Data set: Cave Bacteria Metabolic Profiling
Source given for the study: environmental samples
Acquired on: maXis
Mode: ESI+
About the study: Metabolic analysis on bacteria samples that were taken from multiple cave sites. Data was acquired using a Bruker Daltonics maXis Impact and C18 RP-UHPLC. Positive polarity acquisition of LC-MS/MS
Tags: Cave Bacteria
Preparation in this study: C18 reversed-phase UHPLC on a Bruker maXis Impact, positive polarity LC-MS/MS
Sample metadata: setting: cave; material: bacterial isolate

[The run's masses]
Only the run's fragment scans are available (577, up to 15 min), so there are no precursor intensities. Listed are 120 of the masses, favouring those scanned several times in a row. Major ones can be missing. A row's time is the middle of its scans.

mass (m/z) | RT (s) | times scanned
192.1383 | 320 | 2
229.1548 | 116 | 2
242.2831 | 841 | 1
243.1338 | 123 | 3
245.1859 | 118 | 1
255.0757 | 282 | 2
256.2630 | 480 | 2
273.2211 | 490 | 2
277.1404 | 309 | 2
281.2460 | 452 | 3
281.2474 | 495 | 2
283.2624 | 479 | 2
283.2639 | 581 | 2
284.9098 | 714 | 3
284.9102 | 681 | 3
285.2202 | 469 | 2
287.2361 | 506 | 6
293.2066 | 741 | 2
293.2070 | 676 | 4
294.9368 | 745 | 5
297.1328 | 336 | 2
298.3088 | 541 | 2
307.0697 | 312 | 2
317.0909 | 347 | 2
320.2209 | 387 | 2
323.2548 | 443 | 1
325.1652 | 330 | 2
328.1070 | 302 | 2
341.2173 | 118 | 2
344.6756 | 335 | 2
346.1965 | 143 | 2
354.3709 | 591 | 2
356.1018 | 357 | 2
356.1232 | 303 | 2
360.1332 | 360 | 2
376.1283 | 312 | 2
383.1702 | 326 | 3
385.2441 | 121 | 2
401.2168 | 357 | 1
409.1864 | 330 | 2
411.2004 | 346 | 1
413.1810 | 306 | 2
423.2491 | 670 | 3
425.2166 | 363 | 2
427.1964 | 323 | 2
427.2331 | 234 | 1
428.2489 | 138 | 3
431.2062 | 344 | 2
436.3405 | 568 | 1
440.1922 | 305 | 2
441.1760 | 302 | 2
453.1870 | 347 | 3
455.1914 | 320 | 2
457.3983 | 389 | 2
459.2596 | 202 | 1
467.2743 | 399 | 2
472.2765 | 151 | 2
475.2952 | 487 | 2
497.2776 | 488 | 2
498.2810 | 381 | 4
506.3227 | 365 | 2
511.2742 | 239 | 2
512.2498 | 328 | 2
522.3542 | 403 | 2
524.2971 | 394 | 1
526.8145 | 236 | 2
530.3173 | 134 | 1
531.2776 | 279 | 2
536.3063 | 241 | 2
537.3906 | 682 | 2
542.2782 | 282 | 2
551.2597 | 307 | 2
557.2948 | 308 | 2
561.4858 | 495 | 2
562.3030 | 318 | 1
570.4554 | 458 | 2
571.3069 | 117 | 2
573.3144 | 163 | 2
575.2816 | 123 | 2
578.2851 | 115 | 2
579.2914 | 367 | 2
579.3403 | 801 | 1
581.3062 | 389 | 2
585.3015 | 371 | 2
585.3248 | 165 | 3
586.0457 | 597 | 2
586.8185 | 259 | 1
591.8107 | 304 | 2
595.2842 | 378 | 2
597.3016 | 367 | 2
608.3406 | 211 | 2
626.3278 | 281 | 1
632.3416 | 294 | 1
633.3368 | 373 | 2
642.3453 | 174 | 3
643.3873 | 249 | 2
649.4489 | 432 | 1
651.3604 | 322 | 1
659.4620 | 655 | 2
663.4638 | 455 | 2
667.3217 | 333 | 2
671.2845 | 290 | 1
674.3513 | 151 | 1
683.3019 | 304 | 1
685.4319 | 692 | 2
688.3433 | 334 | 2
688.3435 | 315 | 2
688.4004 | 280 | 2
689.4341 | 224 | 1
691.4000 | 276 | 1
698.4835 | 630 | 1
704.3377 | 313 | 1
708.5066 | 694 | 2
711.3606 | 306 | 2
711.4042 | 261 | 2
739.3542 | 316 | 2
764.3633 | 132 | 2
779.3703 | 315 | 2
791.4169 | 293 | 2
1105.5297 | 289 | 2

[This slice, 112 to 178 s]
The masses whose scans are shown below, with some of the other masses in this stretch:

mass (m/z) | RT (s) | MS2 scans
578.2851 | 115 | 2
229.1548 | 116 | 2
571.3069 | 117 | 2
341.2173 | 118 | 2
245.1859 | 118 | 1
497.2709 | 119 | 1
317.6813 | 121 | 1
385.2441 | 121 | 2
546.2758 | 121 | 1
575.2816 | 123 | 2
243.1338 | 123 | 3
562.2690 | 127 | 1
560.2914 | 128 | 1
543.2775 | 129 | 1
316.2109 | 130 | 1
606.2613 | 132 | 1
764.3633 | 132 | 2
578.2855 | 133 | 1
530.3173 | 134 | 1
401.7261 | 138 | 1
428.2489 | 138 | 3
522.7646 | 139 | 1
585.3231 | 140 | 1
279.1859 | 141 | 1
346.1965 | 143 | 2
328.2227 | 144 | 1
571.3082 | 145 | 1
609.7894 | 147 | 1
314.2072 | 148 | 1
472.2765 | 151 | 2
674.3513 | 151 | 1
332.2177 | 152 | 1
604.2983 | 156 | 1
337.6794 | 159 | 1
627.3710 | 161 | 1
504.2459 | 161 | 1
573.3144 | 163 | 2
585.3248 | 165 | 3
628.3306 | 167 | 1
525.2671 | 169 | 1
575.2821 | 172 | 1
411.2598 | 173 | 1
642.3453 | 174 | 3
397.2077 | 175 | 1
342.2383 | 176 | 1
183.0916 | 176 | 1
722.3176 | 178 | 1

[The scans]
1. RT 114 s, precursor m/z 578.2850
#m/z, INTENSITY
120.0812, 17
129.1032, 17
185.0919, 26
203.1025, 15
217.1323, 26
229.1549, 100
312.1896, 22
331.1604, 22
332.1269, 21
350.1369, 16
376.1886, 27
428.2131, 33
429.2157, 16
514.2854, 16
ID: Ion C24H44N5O9S+, likely [M+H]+ of C24H43N5O9S; structure open.

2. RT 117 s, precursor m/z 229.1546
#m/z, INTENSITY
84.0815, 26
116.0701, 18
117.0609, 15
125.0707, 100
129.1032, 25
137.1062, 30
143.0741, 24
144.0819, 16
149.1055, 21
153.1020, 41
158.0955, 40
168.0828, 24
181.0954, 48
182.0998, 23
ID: Best ion formula, uncertain: C11H21N2O3+. This scan alone may not settle the call.

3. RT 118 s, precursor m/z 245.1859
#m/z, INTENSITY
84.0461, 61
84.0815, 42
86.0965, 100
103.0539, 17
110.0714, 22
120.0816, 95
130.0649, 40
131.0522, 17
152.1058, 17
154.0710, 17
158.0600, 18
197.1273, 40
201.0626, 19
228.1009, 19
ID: Formula candidates: C12H25N2O3+, score 0.33. Low-mass fragments fit 86.0965 C5H12N+, 84.0815 C5H10N+, 84.0461 C4H6NO+.

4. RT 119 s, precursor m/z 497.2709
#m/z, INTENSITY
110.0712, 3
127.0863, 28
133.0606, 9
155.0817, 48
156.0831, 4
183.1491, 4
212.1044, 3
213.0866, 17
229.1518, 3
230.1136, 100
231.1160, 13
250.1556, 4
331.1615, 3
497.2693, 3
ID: Fragment formulas: 230.1136 C9H16N3O4+, 155.0817 C7H11N2O2+, 133.0606 C4H9N2O3+, 127.0863 C6H11N2O+. [M+H]+ of C22H36N6O7; a weak lead is CCC(C)C(NC(=O)C1CCCN1C(=O)CN)C(=O)N1CCCC1C(=O)NC(CC(N)=O)C(=O)O or something close to it. Class: Polypeptides.

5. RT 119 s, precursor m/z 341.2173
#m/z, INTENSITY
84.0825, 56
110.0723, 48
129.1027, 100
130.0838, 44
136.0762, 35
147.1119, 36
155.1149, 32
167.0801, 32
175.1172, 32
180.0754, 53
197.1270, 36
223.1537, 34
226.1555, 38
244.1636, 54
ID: Formula candidates: C16H29N4O4+, score 0.12. Low-mass fragments fit 84.0825 C5H10N+.

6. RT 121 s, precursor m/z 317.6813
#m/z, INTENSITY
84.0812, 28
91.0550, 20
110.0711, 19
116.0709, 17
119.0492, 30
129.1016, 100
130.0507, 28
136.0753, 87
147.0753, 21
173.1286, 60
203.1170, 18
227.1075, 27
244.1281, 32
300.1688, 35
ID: Low-mass fragments fit 116.0709 C5H10NO2+, 84.0812 C5H10N+.

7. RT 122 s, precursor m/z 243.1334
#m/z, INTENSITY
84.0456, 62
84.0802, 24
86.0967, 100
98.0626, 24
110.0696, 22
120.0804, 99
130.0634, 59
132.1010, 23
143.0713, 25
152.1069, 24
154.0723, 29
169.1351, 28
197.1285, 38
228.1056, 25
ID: Assigned product ions: 197.1285 C10H17N2O2+, 169.1351 C9H17N2O+, 130.0634 C9H8N+, 120.0804 C8H10N+, 86.0967 C5H12N+, 84.0456 C4H6NO+. Best ion formula, uncertain: C11H19N2O4+.

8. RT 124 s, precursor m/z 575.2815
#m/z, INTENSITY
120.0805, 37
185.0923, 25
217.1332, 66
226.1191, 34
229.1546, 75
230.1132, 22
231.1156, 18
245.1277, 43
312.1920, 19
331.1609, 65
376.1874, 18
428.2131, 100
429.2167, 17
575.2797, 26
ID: Peaks explained: 245.1277 C14H17N2O2+, 229.1546 C11H21N2O3+, 226.1191 C10H16N3O3+, 217.1332 C13H17N2O+, 185.0923 C8H13N2O3+, 120.0805 C8H10N+. [M+H]+ of C27H38N6O8; a weak lead is NC(=O)CCC(NC(=O)C1CCCN1C(=O)C1CCCN1C(=O)C(N)Cc1ccccc1)C(=O)NC(CO)C(=O)O or something close to it.

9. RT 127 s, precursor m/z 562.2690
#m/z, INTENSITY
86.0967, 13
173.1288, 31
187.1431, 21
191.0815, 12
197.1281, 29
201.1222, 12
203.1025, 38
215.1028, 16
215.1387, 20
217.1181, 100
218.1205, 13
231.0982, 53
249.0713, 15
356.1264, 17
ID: Ion C23H40N5O11+, likely [M+H]+ of C23H39N5O11; structure open. This scan alone may not settle the call.

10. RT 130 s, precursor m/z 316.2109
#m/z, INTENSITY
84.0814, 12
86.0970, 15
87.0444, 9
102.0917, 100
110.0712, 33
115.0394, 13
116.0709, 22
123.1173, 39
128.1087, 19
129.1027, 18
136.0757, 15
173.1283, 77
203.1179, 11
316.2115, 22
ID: Low-mass fragments fit 128.1087 C7H14NO+, 123.1173 C9H15+, 116.0709 C5H10NO2+, 86.0970 C5H12N+, 84.0814 C5H10N+.

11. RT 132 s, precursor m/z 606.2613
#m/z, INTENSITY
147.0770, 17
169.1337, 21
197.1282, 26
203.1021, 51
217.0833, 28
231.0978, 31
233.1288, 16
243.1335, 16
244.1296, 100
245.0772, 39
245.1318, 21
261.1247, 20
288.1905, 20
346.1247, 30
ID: Assigned ions: 245.0772 C9H13N2O6+, 244.1296 C10H18N3O4+, 203.1021 C8H15N2O4+. Ion C24H40N5O13+, likely [M+H]+ of C24H39N5O13; structure open.

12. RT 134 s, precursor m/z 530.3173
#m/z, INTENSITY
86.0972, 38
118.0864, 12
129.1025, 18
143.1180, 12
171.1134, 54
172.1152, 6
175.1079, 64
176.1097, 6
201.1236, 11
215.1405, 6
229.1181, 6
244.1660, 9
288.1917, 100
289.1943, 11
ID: Assigned ions: 288.1917 C13H26N3O4+, 175.1079 C7H15N2O3+, 171.1134 C8H15N2O2+. Ion C24H44N5O8+, likely [M+H]+ of C24H43N5O8; structure open.

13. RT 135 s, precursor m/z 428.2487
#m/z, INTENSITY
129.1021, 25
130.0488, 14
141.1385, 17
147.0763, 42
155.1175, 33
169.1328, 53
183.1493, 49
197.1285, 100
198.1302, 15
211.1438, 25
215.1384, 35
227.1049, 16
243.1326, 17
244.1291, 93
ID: Ion C19H34N5O6+, likely [M+H]+ of C19H33N5O6; structure open. This scan alone may not settle the call.

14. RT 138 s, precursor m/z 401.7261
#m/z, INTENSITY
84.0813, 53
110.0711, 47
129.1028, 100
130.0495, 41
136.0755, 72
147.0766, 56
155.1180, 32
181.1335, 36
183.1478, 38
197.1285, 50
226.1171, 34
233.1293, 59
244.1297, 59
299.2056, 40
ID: Low-mass fragments fit 84.0813 C5H10N+.

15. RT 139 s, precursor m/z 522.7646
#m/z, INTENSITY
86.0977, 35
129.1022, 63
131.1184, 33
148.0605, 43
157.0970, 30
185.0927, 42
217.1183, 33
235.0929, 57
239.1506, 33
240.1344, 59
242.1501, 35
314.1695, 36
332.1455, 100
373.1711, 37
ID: Low-mass fragments fit 86.0977 C5H12N+.

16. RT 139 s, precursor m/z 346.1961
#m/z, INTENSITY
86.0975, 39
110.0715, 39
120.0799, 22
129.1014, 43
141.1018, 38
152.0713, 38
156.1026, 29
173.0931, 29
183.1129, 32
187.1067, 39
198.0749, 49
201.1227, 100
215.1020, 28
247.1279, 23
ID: Fragments: 201.1227 C9H17N2O3+, 198.0749 C9H12NO4+, 187.1067 C8H15N2O3+, 129.1014 C6H13N2O+, 110.0715 C5H8N3+, 86.0975 C5H12N+. Best ion formula, uncertain: C15H28N3O6+.
Possible structures for C15H27N3O6 [M+H]+ (probability): Leu-Asp-Val, CC(C)CC(N)C(=O)NC(CC(=O)O)C(=O)NC(C(=O)O)C(C)C 0.20; Val-Asp-Ile, CCC(C)C(NC(=O)C(CC(=O)O)NC(=O)C(N)C(C)C)C(=O)O 0.06; Asp-Ile-Val, CCC(C)C(NC(=O)C(N)CC(=O)O)C(=O)NC(C(=O)O)C(C)C 0.04; none of these 0.70

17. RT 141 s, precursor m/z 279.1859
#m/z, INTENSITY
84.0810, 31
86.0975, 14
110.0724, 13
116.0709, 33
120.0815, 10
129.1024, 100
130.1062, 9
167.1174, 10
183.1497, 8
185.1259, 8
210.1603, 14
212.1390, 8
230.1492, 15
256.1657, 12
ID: Low-mass fragments fit 116.0709 C5H10NO2+, 86.0975 C5H12N+, 84.0810 C5H10N+.

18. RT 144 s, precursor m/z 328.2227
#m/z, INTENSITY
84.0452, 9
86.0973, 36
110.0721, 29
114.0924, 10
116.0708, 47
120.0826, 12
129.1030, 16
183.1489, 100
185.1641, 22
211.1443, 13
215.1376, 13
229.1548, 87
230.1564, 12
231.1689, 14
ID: Fragments: 229.1548 C11H21N2O3+, 183.1489 C10H19N2O+, 116.0708 C5H10NO2+. [M+H]+ of C16H29N3O4; a weak lead is Diprotin B, CC(C)CC(NC(=O)C1CCCN1C(=O)C(N)C(C)C)C(=O)O or something close to it.
Possible structures for C16H29N3O4 [M+H]+ (probability): Diprotin B, CC(C)CC(NC(=O)C1CCCN1C(=O)C(N)C(C)C)C(=O)O 0.26; CCC(C)C(NC(=O)C1CCCN1C(=O)C(N)C(C)C)C(=O)O 0.14; none of these 0.60

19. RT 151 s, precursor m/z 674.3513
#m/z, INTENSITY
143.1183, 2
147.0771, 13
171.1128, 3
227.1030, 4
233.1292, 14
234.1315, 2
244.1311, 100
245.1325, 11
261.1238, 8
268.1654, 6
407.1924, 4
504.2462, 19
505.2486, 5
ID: Assigned product ions: 233.1292 C13H17N2O2+, 147.0771 C5H11N2O3+. [M+H]+ of C32H47N7O9; a weak lead is CC(N)C(=O)NC(C(=O)N1CCCC1C(=O)NC(Cc1ccc(O)cc1)C(=O)N1CCCC1C(=O)NC(CCC(N)=O)C(=O)O)C(C)C or something close to it.

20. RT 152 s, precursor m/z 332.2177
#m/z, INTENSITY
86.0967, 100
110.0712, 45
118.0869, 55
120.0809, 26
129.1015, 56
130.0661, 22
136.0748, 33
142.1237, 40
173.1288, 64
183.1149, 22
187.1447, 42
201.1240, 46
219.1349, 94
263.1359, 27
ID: Assigned product ions: 219.1349 C9H19N2O4+, 173.1288 C8H17N2O2+, 129.1015 C6H13N2O+, 86.0967 C5H12N+. Best ion formula, uncertain: C15H30N3O5+.
Possible structures for C15H29N3O5 [M+H]+ (probability): Ser-Ile-Ile, CCC(C)C(NC(=O)C(NC(=O)C(N)CO)C(C)CC)C(=O)O 0.06; Ile-Ser-Ile, CCC(C)C(N)C(=O)NC(CO)C(=O)NC(C(=O)O)C(C)CC 0.06; Leu-Thr-Val, CC(C)CC(N)C(=O)NC(C(=O)NC(C(=O)O)C(C)C)C(C)O 0.06; Ser-Leu-Leu, CC(C)CC(NC(=O)C(CC(C)C)NC(=O)C(N)CO)C(=O)O 0.04; none of these 0.78

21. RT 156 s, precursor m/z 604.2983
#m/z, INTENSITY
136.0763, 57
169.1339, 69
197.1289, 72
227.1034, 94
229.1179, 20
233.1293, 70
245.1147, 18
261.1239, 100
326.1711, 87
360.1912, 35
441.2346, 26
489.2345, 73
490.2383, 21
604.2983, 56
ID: Assigned ions: 489.2345 C24H33N4O7+, 261.1239 C14H17N2O3+, 227.1034 C10H15N2O4+, 197.1289 C10H17N2O2+. [M+H]+ of C29H41N5O9; probably beta-casochemotide-1, CC(C)C(NC(=O)C1CCCN1C(=O)C(N)Cc1ccc(O)cc1)C(=O)NC(CCC(=O)O)C(=O)N1CCCC1C(=O)O or a near isomer. Class: Polypeptides.

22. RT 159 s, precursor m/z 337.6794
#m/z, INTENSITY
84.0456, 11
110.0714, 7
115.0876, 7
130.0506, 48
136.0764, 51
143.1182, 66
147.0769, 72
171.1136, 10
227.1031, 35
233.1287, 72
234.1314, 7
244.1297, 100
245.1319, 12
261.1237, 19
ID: Low-mass fragments fit 115.0876 C5H11N2O+, 84.0456 C4H6NO+.

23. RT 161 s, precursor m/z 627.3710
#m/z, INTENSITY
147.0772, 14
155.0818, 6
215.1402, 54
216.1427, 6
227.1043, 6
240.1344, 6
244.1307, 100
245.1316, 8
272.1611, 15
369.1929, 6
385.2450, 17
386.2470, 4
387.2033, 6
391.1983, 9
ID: Ion C29H51N6O9+, likely [M+H]+ of C29H50N6O9; structure open.

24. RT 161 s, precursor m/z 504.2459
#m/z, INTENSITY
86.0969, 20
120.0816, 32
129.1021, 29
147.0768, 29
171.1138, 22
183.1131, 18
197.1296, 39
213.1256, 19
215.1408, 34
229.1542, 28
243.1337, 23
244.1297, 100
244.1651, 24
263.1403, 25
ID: Low-mass fragments fit 86.0969 C5H12N+.

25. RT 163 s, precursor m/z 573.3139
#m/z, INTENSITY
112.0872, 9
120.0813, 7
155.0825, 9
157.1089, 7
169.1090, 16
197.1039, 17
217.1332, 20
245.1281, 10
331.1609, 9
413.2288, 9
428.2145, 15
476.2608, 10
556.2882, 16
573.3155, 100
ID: Assigned product ions: 556.2882 C27H38N7O6+, 217.1332 C13H17N2O+, 169.1090 C7H13N4O+. [M+H]+ of C27H40N8O6; a weak lead is NC(N)=NCCCC(N)C(=O)NCC(=O)N1CCCC1C(=O)NC(Cc1ccccc1)C(=O)N1CCCC1C(=O)O or something close to it. Class: Polypeptides.
Possible structures for C27H40N8O6 [M+H]+ (probability): NC(N)=NCCCC(N)C(=O)NCC(=O)N1CCCC1C(=O)NC(Cc1ccccc1)C(=O)N1CCCC1C(=O)O 0.11; none of these 0.89

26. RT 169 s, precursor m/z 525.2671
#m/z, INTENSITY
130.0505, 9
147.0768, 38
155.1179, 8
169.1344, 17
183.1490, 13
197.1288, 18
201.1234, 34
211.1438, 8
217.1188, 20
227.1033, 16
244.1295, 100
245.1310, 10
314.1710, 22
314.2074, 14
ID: Assigned ions: 244.1295 C10H18N3O4+, 147.0768 C5H11N2O3+. Best ion formula, uncertain: C23H37N6O8+.

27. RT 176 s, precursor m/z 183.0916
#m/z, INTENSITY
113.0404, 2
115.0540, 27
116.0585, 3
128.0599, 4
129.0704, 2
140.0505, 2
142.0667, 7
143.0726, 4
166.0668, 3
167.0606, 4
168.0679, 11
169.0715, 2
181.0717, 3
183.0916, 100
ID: Fragments: 167.0606 C11H7N2+, 166.0668 C12H8N+, 142.0667 C10H8N+, 140.0505 C10H6N+, 115.0540 C9H7+, 113.0404 C9H5+. Likely Harman, Cc1nccc2c1[nH]c1ccccc12 (C12H10N2, [M+H]+).
Possible structures for C12H10N2 [M+H]+ (probability): Harman, Cc1nccc2c1[nH]c1ccccc12 0.88; none of these 0.12

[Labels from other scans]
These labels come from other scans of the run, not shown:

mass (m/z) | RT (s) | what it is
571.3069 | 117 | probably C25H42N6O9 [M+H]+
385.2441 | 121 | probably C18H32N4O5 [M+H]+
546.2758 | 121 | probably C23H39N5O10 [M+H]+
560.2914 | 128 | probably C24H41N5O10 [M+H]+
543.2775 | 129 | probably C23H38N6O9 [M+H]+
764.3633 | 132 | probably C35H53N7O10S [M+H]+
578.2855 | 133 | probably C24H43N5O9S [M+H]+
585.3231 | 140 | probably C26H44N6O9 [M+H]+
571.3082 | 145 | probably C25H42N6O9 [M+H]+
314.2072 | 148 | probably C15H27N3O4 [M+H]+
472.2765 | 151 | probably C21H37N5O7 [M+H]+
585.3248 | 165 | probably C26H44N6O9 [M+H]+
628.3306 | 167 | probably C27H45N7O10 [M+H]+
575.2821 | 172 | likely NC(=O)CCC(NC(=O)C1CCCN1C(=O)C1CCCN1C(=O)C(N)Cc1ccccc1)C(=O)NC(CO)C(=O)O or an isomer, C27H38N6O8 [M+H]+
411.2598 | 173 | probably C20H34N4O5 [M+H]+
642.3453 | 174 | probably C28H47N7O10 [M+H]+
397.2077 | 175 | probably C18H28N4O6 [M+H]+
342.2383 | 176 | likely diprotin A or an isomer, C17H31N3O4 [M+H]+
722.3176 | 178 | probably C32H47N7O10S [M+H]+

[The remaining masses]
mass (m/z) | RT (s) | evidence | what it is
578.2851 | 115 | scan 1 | probably C24H43N5O9S [M+H]+
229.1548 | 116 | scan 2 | tentatively C11H21N2O3+
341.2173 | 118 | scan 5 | unknown
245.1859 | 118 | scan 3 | unknown
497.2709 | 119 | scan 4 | tentatively CCC(C)C(NC(=O)C1CCCN1C(=O)CN)C(=O)N1CCCC1C(=O)NC(CC(N)=O)C(=O)O or an isomer, C22H36N6O7 [M+H]+
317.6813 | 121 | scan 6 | unknown
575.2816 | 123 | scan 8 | tentatively NC(=O)CCC(NC(=O)C1CCCN1C(=O)C1CCCN1C(=O)C(N)Cc1ccccc1)C(=O)NC(CO)C(=O)O or an isomer, C27H38N6O8 [M+H]+
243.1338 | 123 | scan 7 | tentatively C11H19N2O4+
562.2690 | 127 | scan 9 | probably C23H39N5O11 [M+H]+
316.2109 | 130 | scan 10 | unknown
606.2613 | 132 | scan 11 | probably C24H39N5O13 [M+H]+
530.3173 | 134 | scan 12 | probably C24H43N5O8 [M+H]+
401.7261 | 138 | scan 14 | unknown
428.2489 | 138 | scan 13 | probably C19H33N5O6 [M+H]+
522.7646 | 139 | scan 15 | unknown
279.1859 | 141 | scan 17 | unknown
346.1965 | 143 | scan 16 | tentatively C15H28N3O6+
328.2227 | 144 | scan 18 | tentatively Diprotin B or an isomer, C16H29N3O4 [M+H]+
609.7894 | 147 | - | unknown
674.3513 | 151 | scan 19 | tentatively CC(N)C(=O)NC(C(=O)N1CCCC1C(=O)NC(Cc1ccc(O)cc1)C(=O)N1CCCC1C(=O)NC(CCC(N)=O)C(=O)O)C(C)C or an isomer, C32H47N7O9 [M+H]+
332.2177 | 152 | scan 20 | tentatively C15H30N3O5+
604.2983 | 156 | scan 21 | likely beta-casochemotide-1 or an isomer, C29H41N5O9 [M+H]+
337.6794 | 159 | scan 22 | unknown
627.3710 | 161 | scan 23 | probably C29H50N6O9 [M+H]+
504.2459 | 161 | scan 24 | unknown
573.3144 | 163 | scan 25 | tentatively NC(N)=NCCCC(N)C(=O)NCC(=O)N1CCCC1C(=O)NC(Cc1ccccc1)C(=O)N1CCCC1C(=O)O or an isomer, C27H40N8O6 [M+H]+
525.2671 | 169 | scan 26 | tentatively C23H37N6O8+
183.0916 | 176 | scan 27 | likely Harman, C12H10N2 [M+H]+